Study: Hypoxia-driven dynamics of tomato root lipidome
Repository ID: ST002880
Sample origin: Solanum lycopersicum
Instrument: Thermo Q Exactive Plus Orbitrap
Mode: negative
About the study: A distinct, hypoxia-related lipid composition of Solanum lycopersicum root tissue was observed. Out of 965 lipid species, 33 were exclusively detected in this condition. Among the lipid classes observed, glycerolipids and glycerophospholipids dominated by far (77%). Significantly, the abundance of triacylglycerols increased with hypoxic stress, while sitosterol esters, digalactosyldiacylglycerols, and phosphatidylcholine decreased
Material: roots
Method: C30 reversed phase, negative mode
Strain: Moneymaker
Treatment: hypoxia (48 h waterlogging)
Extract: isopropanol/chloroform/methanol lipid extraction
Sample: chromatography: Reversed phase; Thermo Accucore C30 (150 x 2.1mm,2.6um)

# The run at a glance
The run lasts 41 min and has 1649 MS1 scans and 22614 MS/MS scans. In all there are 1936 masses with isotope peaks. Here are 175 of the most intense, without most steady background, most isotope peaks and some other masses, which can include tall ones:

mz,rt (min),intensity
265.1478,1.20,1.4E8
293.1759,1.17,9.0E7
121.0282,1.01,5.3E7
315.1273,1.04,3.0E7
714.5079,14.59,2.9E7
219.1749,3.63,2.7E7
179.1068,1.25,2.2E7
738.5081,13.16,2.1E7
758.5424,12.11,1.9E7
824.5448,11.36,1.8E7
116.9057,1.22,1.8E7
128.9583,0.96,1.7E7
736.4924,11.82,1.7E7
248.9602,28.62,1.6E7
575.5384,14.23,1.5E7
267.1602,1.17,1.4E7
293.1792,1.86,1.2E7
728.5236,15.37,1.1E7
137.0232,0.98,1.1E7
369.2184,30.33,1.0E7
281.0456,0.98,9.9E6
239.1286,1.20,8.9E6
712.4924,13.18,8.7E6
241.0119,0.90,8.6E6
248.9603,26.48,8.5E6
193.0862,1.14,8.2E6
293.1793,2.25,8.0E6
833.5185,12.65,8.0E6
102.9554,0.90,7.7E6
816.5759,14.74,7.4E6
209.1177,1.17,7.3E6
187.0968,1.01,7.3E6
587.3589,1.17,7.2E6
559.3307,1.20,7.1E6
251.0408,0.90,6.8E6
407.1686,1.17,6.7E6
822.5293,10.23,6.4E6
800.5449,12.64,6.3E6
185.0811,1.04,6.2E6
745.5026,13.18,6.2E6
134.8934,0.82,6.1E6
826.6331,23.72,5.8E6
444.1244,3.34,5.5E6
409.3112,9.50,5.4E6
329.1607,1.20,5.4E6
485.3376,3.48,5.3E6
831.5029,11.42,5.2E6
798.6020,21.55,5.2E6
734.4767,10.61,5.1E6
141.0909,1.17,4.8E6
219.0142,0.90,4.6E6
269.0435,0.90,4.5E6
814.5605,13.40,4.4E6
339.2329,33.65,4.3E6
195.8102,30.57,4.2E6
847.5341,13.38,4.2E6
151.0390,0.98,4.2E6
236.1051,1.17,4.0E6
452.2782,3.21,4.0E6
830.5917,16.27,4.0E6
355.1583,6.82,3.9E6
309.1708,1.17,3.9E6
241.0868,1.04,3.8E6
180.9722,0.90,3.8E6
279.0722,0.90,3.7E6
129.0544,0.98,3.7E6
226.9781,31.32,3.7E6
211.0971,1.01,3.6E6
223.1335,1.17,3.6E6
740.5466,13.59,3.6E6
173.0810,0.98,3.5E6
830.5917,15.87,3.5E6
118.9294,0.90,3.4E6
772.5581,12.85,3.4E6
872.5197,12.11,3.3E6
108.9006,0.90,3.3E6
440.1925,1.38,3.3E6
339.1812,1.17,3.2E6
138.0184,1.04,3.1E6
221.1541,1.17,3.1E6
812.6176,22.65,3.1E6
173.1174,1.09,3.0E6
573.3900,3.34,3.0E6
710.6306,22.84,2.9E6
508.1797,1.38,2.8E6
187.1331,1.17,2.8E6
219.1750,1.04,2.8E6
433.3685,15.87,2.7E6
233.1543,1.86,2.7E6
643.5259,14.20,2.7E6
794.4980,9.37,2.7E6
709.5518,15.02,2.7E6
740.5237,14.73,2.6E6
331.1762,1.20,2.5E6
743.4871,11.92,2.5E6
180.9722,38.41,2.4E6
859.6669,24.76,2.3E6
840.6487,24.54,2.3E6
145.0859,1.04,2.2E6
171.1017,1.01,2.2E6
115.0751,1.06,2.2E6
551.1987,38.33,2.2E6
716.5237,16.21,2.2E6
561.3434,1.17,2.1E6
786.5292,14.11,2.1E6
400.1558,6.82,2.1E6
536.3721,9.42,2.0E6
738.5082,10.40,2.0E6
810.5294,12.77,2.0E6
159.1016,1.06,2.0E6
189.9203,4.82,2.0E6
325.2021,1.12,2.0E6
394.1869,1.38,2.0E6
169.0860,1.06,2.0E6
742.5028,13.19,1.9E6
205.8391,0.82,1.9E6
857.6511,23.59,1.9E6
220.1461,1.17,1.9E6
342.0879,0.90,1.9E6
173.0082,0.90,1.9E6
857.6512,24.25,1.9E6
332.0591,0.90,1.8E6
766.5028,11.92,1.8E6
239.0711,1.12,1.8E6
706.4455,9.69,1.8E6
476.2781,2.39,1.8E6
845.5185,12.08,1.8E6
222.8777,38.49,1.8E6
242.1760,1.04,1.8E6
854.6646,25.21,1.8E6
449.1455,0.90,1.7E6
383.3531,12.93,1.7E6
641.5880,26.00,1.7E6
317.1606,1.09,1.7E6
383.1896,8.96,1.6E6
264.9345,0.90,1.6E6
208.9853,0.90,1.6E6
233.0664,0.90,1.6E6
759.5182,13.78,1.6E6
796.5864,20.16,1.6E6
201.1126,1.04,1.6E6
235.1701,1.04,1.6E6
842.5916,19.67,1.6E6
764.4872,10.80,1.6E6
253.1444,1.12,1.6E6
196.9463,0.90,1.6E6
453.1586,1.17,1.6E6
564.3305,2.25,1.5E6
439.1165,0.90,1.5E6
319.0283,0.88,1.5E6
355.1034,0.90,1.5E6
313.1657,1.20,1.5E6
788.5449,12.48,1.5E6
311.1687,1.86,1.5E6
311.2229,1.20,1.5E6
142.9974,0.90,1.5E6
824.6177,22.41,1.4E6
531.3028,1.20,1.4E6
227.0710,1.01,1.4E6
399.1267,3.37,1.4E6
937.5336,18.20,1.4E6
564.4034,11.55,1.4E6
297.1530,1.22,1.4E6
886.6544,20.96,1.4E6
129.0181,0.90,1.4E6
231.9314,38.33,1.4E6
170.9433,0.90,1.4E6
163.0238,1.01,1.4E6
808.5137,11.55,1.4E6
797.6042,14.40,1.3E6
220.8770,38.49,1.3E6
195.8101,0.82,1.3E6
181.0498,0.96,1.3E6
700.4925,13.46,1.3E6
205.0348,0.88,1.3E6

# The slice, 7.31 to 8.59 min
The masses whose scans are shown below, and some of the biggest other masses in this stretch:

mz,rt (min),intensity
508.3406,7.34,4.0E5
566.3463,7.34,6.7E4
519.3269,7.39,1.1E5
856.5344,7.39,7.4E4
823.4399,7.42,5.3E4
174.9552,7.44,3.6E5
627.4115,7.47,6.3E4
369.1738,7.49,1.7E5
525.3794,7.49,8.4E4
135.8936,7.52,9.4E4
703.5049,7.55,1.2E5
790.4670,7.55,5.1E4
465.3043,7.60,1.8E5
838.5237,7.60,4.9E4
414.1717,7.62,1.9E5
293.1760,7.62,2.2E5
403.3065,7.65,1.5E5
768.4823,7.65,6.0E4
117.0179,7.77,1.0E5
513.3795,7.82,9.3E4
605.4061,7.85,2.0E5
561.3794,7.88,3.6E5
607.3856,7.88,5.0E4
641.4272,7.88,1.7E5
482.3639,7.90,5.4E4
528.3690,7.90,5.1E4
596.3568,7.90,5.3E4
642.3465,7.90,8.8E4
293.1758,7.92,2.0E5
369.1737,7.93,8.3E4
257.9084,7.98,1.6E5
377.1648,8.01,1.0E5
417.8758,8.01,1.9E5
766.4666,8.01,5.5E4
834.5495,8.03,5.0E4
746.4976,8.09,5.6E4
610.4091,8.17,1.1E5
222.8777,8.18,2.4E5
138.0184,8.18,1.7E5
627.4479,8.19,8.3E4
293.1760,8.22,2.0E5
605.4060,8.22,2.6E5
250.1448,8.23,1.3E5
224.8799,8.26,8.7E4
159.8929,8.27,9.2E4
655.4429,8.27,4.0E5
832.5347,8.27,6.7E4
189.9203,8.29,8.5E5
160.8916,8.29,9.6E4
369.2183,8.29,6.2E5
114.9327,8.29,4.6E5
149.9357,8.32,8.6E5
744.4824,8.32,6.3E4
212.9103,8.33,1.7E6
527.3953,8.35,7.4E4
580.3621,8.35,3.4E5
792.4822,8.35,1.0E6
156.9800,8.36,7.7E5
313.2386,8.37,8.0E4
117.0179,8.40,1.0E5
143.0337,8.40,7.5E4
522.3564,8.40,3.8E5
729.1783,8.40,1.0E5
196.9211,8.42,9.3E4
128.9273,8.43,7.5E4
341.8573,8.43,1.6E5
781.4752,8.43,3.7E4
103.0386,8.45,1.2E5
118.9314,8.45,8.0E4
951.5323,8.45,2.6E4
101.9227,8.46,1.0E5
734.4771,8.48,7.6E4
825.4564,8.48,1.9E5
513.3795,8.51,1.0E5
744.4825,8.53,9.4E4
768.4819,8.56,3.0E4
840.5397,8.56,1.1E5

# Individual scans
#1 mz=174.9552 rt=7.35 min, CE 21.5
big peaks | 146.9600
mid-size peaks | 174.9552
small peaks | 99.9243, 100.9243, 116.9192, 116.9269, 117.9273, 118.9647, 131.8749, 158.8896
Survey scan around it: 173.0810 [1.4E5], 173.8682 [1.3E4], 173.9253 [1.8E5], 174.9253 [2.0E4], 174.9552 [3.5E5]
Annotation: Reads as inorganic or metal-containing ion. Estimated probability 0.80.

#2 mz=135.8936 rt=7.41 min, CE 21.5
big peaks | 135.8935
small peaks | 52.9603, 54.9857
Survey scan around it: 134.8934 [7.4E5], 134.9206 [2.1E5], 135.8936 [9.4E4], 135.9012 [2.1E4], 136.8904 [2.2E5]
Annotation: Reads as inorganic or metal-containing ion. A better scan would help confirm this. Estimated probability 0.78.

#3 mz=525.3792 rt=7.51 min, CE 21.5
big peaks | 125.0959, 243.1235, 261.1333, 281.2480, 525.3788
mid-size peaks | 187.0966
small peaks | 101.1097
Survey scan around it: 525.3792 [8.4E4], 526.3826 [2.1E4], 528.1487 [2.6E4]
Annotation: Composition C30H53O7-; not identified further. Estimated probability 1.00. Likely class: Glycerolipids.
Peaks:
- m/z 187.0966 C9H15O4-
- m/z 243.1235 C12H19O5-
- m/z 261.1333 C12H21O6-
- m/z 281.2480 C18H33O2-
- m/z 525.3788 precursor

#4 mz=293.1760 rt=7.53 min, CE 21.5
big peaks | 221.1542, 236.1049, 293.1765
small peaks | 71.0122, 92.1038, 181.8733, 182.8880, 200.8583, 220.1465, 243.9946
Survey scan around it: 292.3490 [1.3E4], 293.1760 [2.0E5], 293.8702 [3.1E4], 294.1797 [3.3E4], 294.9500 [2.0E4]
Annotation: Composition C17H25O4-; not identified further. Estimated probability 1.00.
Peaks:
- m/z 221.1542 C14H21O2- (C3H4O2 lost)
- m/z 236.1049 C13H16O4-•
- m/z 293.1765 precursor

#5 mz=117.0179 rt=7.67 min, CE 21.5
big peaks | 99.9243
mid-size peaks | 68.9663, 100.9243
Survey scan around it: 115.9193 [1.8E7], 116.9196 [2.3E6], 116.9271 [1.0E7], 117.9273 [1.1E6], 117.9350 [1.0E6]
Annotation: Reads as inorganic or metal-containing ion. Estimated probability 0.80. The spectrum may be mixed.

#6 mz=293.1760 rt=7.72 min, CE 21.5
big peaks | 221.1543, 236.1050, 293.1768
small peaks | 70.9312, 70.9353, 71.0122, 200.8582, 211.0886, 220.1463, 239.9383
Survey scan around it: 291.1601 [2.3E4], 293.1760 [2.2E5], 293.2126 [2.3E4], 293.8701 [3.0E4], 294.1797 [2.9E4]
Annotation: Ion C17H25O4-, likely [M-H]- of C17H26O4; structure open. Estimated probability 0.98.
Peaks:
- m/z 221.1543 C14H21O2- (C3H4O2 lost)
- m/z 236.1050 C13H16O4-•
- m/z 293.1768 precursor
Ranked candidates for C17H26O4 [M-H]-:
- CC(C)(C)C1=CC(O)(CCC(=O)O)C=C(C(C)(C)C)C1=O (36%)
- CCOC(=O)C1=CC(O)(C(C)(C)C)C(=O)C(C(C)(C)C)=C1 (4%)
- (3,5-ditert-butyl-4-hydroxyphenyl) 3-hydroxypropanoate, CC(C)(C)c1cc(OC(=O)CCO)cc(C(C)(C)C)c1O (4%)
- other (56%)

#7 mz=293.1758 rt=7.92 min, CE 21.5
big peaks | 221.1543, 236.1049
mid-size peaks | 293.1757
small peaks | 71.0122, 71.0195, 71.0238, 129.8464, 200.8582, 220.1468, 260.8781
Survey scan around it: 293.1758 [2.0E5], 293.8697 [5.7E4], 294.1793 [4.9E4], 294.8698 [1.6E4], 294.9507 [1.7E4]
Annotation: Ion C17H25O4-, likely [M-H]- of C17H26O4; structure open. Estimated probability 0.98.
Peaks:
- m/z 221.1543 C14H21O2- (C3H4O2 lost)
- m/z 236.1049 C13H16O4-•
- m/z 293.1757 precursor
Ranked candidates for C17H26O4 [M-H]-:
- CC(C)(C)C1=CC(O)(CCC(=O)O)C=C(C(C)(C)C)C1=O (37%)
- CCOC(=O)C1=CC(O)(C(C)(C)C)C(=O)C(C(C)(C)C)=C1 (4%)
- (3,5-ditert-butyl-4-hydroxyphenyl) 3-hydroxypropanoate, CC(C)(C)c1cc(OC(=O)CCO)cc(C(C)(C)C)c1O (4%)
- other (55%)

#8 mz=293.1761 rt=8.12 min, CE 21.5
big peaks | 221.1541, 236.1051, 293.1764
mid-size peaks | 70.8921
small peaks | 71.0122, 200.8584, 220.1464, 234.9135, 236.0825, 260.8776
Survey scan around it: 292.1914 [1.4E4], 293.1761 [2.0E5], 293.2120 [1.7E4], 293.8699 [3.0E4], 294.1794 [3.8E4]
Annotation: Ion C17H25O4-, likely [M-H]- of C17H26O4; structure open. Estimated probability 0.98.
Peaks:
- m/z 221.1541 C14H21O2- (C3H4O2 lost)
- m/z 236.1051 C13H16O4-•
- m/z 293.1764 precursor
Ranked candidates for C17H26O4 [M-H]-:
- CC(C)(C)C1=CC(O)(CCC(=O)O)C=C(C(C)(C)C)C1=O (37%)
- CCOC(=O)C1=CC(O)(C(C)(C)C)C(=O)C(C(C)(C)C)=C1 (4%)
- (3,5-ditert-butyl-4-hydroxyphenyl) 3-hydroxypropanoate, CC(C)(C)c1cc(OC(=O)CCO)cc(C(C)(C)C)c1O (4%)
- other (55%)

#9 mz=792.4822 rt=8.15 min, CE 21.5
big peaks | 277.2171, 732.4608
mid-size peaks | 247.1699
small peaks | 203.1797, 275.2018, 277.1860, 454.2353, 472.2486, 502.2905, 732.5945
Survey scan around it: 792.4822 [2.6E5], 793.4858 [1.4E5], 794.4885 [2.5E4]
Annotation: Fragments are those of a phosphatidylcholine. Mass fits PC 16:4_18:3, C42H70NO8P, as [M+HCOO]-. Chain lengths come from the fragments; sn-positions and double-bond positions are open.
Peaks:
- m/z 247.1699 C16H23O2-
- m/z 277.2171 C18H29O2-
- m/z 732.4608 C41H67NO8P- (C2H4O2 lost)

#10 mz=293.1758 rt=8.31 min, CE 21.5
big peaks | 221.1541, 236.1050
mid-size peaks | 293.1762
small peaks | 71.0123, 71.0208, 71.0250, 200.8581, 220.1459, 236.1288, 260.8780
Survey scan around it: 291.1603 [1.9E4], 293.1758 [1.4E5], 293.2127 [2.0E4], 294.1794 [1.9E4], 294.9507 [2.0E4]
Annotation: Ion C17H25O4-, likely [M-H]- of C17H26O4; structure open. Estimated probability 0.98.
Peaks:
- m/z 221.1541 C14H21O2- (C3H4O2 lost)
- m/z 236.1050 C13H16O4-•
- m/z 293.1762 precursor
Ranked candidates for C17H26O4 [M-H]-:
- CC(C)(C)C1=CC(O)(CCC(=O)O)C=C(C(C)(C)C)C1=O (37%)
- CCOC(=O)C1=CC(O)(C(C)(C)C)C(=O)C(C(C)(C)C)=C1 (4%)
- (3,5-ditert-butyl-4-hydroxyphenyl) 3-hydroxypropanoate, CC(C)(C)c1cc(OC(=O)CCO)cc(C(C)(C)C)c1O (4%)
- other (55%)

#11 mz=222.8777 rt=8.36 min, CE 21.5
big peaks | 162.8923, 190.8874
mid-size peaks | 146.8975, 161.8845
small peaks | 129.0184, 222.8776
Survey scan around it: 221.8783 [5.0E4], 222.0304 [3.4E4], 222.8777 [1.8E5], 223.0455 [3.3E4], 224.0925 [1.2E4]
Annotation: Reads as inorganic or metal-containing ion. Estimated probability 0.80.

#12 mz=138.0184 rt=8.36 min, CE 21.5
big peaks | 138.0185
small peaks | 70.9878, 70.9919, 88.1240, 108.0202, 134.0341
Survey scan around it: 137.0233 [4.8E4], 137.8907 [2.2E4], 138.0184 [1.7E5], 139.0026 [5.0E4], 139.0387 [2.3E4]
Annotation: Reads as inorganic or metal-containing ion. A better scan would help confirm this. Estimated probability 0.78.

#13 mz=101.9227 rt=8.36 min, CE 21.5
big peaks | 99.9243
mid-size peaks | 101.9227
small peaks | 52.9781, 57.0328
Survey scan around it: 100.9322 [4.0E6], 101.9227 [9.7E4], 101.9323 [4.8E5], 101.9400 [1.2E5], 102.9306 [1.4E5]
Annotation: Reads as inorganic or metal-containing ion. A better scan would help confirm this. Estimated probability 0.78. The spectrum may be mixed.

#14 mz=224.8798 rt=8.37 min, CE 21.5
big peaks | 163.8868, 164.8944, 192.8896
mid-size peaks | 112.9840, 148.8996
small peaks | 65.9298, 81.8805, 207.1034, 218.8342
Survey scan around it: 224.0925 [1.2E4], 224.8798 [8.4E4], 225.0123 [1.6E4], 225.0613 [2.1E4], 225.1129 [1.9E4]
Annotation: Reads as inorganic or metal-containing ion. Estimated probability 0.80.

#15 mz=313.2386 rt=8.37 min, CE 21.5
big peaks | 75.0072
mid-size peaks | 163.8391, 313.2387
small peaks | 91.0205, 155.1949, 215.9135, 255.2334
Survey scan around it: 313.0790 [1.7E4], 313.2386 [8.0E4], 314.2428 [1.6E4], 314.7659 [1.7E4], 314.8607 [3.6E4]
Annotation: Ion C18H33O4-, likely [M-H]- of C18H34O4; structure open. Much of the strong signal is not assigned to this ion.

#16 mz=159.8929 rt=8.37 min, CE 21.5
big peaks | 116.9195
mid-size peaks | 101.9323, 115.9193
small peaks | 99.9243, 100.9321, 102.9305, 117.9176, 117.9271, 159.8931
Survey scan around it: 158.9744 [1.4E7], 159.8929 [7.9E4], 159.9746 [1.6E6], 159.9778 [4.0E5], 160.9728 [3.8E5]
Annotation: Reads as inorganic or metal-containing ion. Estimated probability 0.80. The spectrum may be mixed.

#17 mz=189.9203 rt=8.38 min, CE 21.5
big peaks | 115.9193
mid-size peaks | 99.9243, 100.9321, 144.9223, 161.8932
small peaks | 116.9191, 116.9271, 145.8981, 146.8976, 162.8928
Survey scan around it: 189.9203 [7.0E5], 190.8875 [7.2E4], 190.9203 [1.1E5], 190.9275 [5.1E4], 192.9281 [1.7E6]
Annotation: Reads as inorganic or metal-containing ion. Estimated probability 0.80.

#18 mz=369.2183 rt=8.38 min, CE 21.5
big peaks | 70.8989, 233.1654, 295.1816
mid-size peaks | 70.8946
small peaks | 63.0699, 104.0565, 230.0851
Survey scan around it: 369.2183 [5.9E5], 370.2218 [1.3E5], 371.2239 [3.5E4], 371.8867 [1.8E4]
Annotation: Tentative composition C22H29N2O3-. A better scan would help confirm this. Estimated probability 0.69.
Peaks:
- m/z 233.1654 C14H21N2O- (C8H8O2 lost)
- m/z 295.1816 C19H23N2O- (C3H6O2 lost)

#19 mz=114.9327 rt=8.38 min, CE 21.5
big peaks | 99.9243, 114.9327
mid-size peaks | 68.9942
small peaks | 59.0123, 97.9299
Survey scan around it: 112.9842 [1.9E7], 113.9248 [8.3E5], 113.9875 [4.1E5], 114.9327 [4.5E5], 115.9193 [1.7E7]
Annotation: Reads as inorganic or metal-containing ion. A better scan would help confirm this. Estimated probability 0.78.

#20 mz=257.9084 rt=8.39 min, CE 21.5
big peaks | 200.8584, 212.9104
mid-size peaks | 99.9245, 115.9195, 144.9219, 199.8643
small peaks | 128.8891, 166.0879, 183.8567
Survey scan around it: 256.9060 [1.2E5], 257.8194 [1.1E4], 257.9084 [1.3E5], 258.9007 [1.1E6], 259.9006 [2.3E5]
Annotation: Reads as inorganic or metal-containing ion. Estimated probability 0.80.

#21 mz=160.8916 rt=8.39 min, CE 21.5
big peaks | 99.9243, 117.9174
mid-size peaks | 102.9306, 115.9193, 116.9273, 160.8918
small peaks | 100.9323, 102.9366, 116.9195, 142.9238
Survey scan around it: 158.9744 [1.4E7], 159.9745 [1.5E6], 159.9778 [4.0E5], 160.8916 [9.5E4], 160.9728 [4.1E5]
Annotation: Reads as inorganic or metal-containing ion. Estimated probability 0.80. The spectrum may be mixed.

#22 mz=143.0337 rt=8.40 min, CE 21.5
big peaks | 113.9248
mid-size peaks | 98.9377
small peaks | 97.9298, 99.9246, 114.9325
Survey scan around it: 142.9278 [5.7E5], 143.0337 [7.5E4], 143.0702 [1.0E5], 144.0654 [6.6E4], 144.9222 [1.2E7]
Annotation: Reads as inorganic or metal-containing ion. Estimated probability 0.80. The spectrum may be mixed.

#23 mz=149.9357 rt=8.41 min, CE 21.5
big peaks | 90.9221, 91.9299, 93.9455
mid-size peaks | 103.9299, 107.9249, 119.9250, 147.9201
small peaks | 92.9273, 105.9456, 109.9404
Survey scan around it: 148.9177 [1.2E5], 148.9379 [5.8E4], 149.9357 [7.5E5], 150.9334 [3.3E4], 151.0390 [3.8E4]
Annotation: Reads as inorganic or metal-containing ion. Estimated probability 0.80.

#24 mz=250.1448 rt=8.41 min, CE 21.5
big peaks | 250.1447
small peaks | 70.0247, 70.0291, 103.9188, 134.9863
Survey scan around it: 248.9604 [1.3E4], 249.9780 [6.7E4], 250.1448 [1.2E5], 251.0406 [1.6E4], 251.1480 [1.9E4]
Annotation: Reads as inorganic or metal-containing ion. A better scan would help confirm this. Estimated probability 0.78.

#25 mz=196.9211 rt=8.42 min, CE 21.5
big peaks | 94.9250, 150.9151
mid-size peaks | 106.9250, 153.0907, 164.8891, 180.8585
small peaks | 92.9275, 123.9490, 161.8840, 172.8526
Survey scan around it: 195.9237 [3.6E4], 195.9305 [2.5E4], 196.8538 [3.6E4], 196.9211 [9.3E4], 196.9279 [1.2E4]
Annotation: Reads as inorganic or metal-containing ion. Estimated probability 0.80.

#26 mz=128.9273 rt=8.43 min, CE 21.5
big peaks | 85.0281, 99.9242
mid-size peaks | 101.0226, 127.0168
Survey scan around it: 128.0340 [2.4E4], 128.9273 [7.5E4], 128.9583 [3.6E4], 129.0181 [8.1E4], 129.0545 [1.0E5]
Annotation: Reads as inorganic or metal-containing ion. A better scan would help confirm this. Estimated probability 0.78. The spectrum may be mixed.

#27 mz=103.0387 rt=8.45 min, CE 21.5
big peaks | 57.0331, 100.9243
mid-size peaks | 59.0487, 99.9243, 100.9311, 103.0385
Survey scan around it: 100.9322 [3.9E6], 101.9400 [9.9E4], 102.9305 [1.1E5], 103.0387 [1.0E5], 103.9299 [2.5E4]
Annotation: Neutral losses: CH2O2 to 57.0331. Formula: undetermined. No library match. The spectrum may be mixed.

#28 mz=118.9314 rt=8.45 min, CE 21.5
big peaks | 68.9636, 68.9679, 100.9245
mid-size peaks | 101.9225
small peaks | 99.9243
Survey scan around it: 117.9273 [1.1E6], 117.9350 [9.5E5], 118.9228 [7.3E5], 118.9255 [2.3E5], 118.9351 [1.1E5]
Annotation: Reads as inorganic or metal-containing ion. Estimated probability 0.65. The spectrum may be mixed.

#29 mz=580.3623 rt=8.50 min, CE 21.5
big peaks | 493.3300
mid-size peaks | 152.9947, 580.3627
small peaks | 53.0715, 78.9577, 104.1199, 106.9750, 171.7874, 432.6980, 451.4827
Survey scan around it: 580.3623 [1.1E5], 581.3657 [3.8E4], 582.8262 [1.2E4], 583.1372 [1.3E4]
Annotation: Likely the lipid PS O-22:0 (C28H56NO9P, [M-H]-). Estimated probability 0.83.
Peaks:
- m/z 493.3300 C25H50O7P- (C3H5NO2 lost)
- m/z 580.3627 precursor

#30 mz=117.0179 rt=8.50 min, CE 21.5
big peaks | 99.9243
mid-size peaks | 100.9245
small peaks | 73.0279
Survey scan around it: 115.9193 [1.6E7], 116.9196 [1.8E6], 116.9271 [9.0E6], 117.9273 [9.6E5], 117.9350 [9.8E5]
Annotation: Reads as inorganic or metal-containing ion. Estimated probability 0.80. The spectrum may be mixed.

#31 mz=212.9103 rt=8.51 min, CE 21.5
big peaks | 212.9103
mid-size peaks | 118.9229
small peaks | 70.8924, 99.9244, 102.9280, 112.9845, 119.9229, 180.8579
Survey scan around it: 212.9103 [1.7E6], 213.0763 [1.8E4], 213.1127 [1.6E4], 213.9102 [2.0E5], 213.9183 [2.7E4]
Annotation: Reads as inorganic or metal-containing ion. Estimated probability 0.80.

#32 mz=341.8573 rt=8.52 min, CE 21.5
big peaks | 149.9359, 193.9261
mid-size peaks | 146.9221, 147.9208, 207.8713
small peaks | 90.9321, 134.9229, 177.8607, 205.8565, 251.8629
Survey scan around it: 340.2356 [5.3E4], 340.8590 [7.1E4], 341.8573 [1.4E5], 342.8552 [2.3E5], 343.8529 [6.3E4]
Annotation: Reads as inorganic or metal-containing ion. Estimated probability 0.80.

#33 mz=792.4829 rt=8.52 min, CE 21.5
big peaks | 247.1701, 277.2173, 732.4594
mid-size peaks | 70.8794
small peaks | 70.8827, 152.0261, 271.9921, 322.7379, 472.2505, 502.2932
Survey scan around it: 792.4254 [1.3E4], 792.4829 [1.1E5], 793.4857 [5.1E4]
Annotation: Lipid: PC 16:4_18:3 (C42H70NO8P, [M+HCOO]-).
Peaks:
- m/z 247.1701 C16H23O2-
- m/z 277.2173 C18H29O2-
- m/z 502.2932 C25H45NO7P-
- m/z 732.4594 C41H67NO8P- (C2H4O2 lost)

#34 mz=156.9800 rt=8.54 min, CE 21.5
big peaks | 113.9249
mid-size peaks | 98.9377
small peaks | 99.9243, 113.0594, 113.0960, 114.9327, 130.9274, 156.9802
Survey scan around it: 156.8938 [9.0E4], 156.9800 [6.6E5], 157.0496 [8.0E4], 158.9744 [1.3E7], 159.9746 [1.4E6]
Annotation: Reads as inorganic or metal-containing ion. Estimated probability 0.80.

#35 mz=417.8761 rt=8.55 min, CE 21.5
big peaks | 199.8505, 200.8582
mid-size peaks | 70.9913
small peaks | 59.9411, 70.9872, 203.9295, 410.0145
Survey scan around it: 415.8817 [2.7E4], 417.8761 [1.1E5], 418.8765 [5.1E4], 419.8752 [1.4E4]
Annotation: Reads as inorganic or metal-containing ion. Estimated probability 0.80.

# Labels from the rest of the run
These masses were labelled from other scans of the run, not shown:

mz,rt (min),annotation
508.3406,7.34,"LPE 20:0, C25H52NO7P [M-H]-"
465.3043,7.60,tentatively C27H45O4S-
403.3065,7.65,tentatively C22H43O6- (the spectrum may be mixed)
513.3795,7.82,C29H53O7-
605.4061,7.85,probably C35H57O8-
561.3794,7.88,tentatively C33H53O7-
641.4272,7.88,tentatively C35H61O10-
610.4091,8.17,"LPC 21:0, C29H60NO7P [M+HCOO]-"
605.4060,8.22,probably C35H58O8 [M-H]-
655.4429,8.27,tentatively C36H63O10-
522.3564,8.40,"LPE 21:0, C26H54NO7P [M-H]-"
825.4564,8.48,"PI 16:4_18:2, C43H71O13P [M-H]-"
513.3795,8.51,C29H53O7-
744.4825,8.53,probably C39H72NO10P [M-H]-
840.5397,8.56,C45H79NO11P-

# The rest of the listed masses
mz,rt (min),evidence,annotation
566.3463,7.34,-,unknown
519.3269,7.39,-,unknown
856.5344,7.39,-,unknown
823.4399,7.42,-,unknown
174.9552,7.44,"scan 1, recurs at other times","probably an inorganic or metal-containing ion (perhaps background, or a peak's tail)"
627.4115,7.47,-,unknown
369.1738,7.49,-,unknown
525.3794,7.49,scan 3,C30H53O7-
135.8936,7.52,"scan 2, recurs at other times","probably an inorganic or metal-containing ion (perhaps background, or a peak's tail)"
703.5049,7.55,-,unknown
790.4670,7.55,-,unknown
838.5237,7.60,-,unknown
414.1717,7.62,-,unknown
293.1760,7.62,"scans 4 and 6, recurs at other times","probably C17H26O4 [M-H]- (perhaps background, or a peak's tail)"
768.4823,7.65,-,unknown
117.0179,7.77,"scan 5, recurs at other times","probably an inorganic or metal-containing ion (perhaps background, or a peak's tail)"
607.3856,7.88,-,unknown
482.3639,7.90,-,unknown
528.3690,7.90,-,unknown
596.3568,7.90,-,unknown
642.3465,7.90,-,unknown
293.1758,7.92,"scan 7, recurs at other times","probably C17H26O4 [M-H]- (perhaps background, or a peak's tail)"
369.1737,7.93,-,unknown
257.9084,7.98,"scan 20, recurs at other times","probably an inorganic or metal-containing ion (perhaps background, or a peak's tail)"
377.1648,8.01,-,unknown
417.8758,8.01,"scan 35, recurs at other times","probably an inorganic or metal-containing ion (perhaps background, or a peak's tail)"
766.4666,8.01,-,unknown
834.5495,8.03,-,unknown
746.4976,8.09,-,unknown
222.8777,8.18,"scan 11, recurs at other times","probably an inorganic or metal-containing ion (perhaps background, or a peak's tail)"
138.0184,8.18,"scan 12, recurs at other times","probably an inorganic or metal-containing ion (perhaps background, or a peak's tail)"
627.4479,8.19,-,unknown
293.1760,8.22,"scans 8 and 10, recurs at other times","probably C17H26O4 [M-H]- (perhaps background, or a peak's tail)"
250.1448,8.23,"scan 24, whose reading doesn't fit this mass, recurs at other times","unknown (perhaps background, or a peak's tail)"
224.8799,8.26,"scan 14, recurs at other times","probably an inorganic or metal-containing ion (perhaps background, or a peak's tail)"
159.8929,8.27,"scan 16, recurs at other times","probably an inorganic or metal-containing ion (perhaps background, or a peak's tail)"
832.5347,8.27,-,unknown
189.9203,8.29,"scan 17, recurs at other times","probably an inorganic or metal-containing ion (perhaps background, or a peak's tail)"
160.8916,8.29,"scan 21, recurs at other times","probably an inorganic or metal-containing ion (perhaps background, or a peak's tail)"
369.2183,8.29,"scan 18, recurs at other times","tentatively C22H29N2O3- (perhaps background, or a peak's tail)"
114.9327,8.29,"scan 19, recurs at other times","probably an inorganic or metal-containing ion (perhaps background, or a peak's tail)"
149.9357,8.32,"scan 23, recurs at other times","probably an inorganic or metal-containing ion (perhaps background, or a peak's tail)"
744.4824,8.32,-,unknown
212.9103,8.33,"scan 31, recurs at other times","probably an inorganic or metal-containing ion (perhaps background, or a peak's tail)"
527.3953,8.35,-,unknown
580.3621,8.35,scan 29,"likely PS O-22:0, C28H56NO9P [M-H]-"
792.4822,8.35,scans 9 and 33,"PC 16:4_18:3, C42H70NO8P [M+HCOO]-"
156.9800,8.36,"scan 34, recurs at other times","probably an inorganic or metal-containing ion (perhaps background, or a peak's tail)"
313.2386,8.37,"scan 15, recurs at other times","probably C18H34O4 [M-H]- (the spectrum may be mixed) (perhaps background, or a peak's tail)"
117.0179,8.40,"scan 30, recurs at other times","probably an inorganic or metal-containing ion (perhaps background, or a peak's tail)"
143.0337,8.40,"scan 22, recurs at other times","probably an inorganic or metal-containing ion (perhaps background, or a peak's tail)"
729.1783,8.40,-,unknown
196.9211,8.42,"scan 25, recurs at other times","probably an inorganic or metal-containing ion (perhaps background, or a peak's tail)"
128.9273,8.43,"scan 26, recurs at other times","probably an inorganic or metal-containing ion (perhaps background, or a peak's tail)"
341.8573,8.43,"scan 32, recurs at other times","probably an inorganic or metal-containing ion (perhaps background, or a peak's tail)"
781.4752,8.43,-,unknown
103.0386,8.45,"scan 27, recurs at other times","unknown (perhaps background, or a peak's tail)"
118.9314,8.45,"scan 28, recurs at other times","probably an inorganic or metal-containing ion (perhaps background, or a peak's tail)"
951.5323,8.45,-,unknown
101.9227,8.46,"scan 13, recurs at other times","probably an inorganic or metal-containing ion (perhaps background, or a peak's tail)"
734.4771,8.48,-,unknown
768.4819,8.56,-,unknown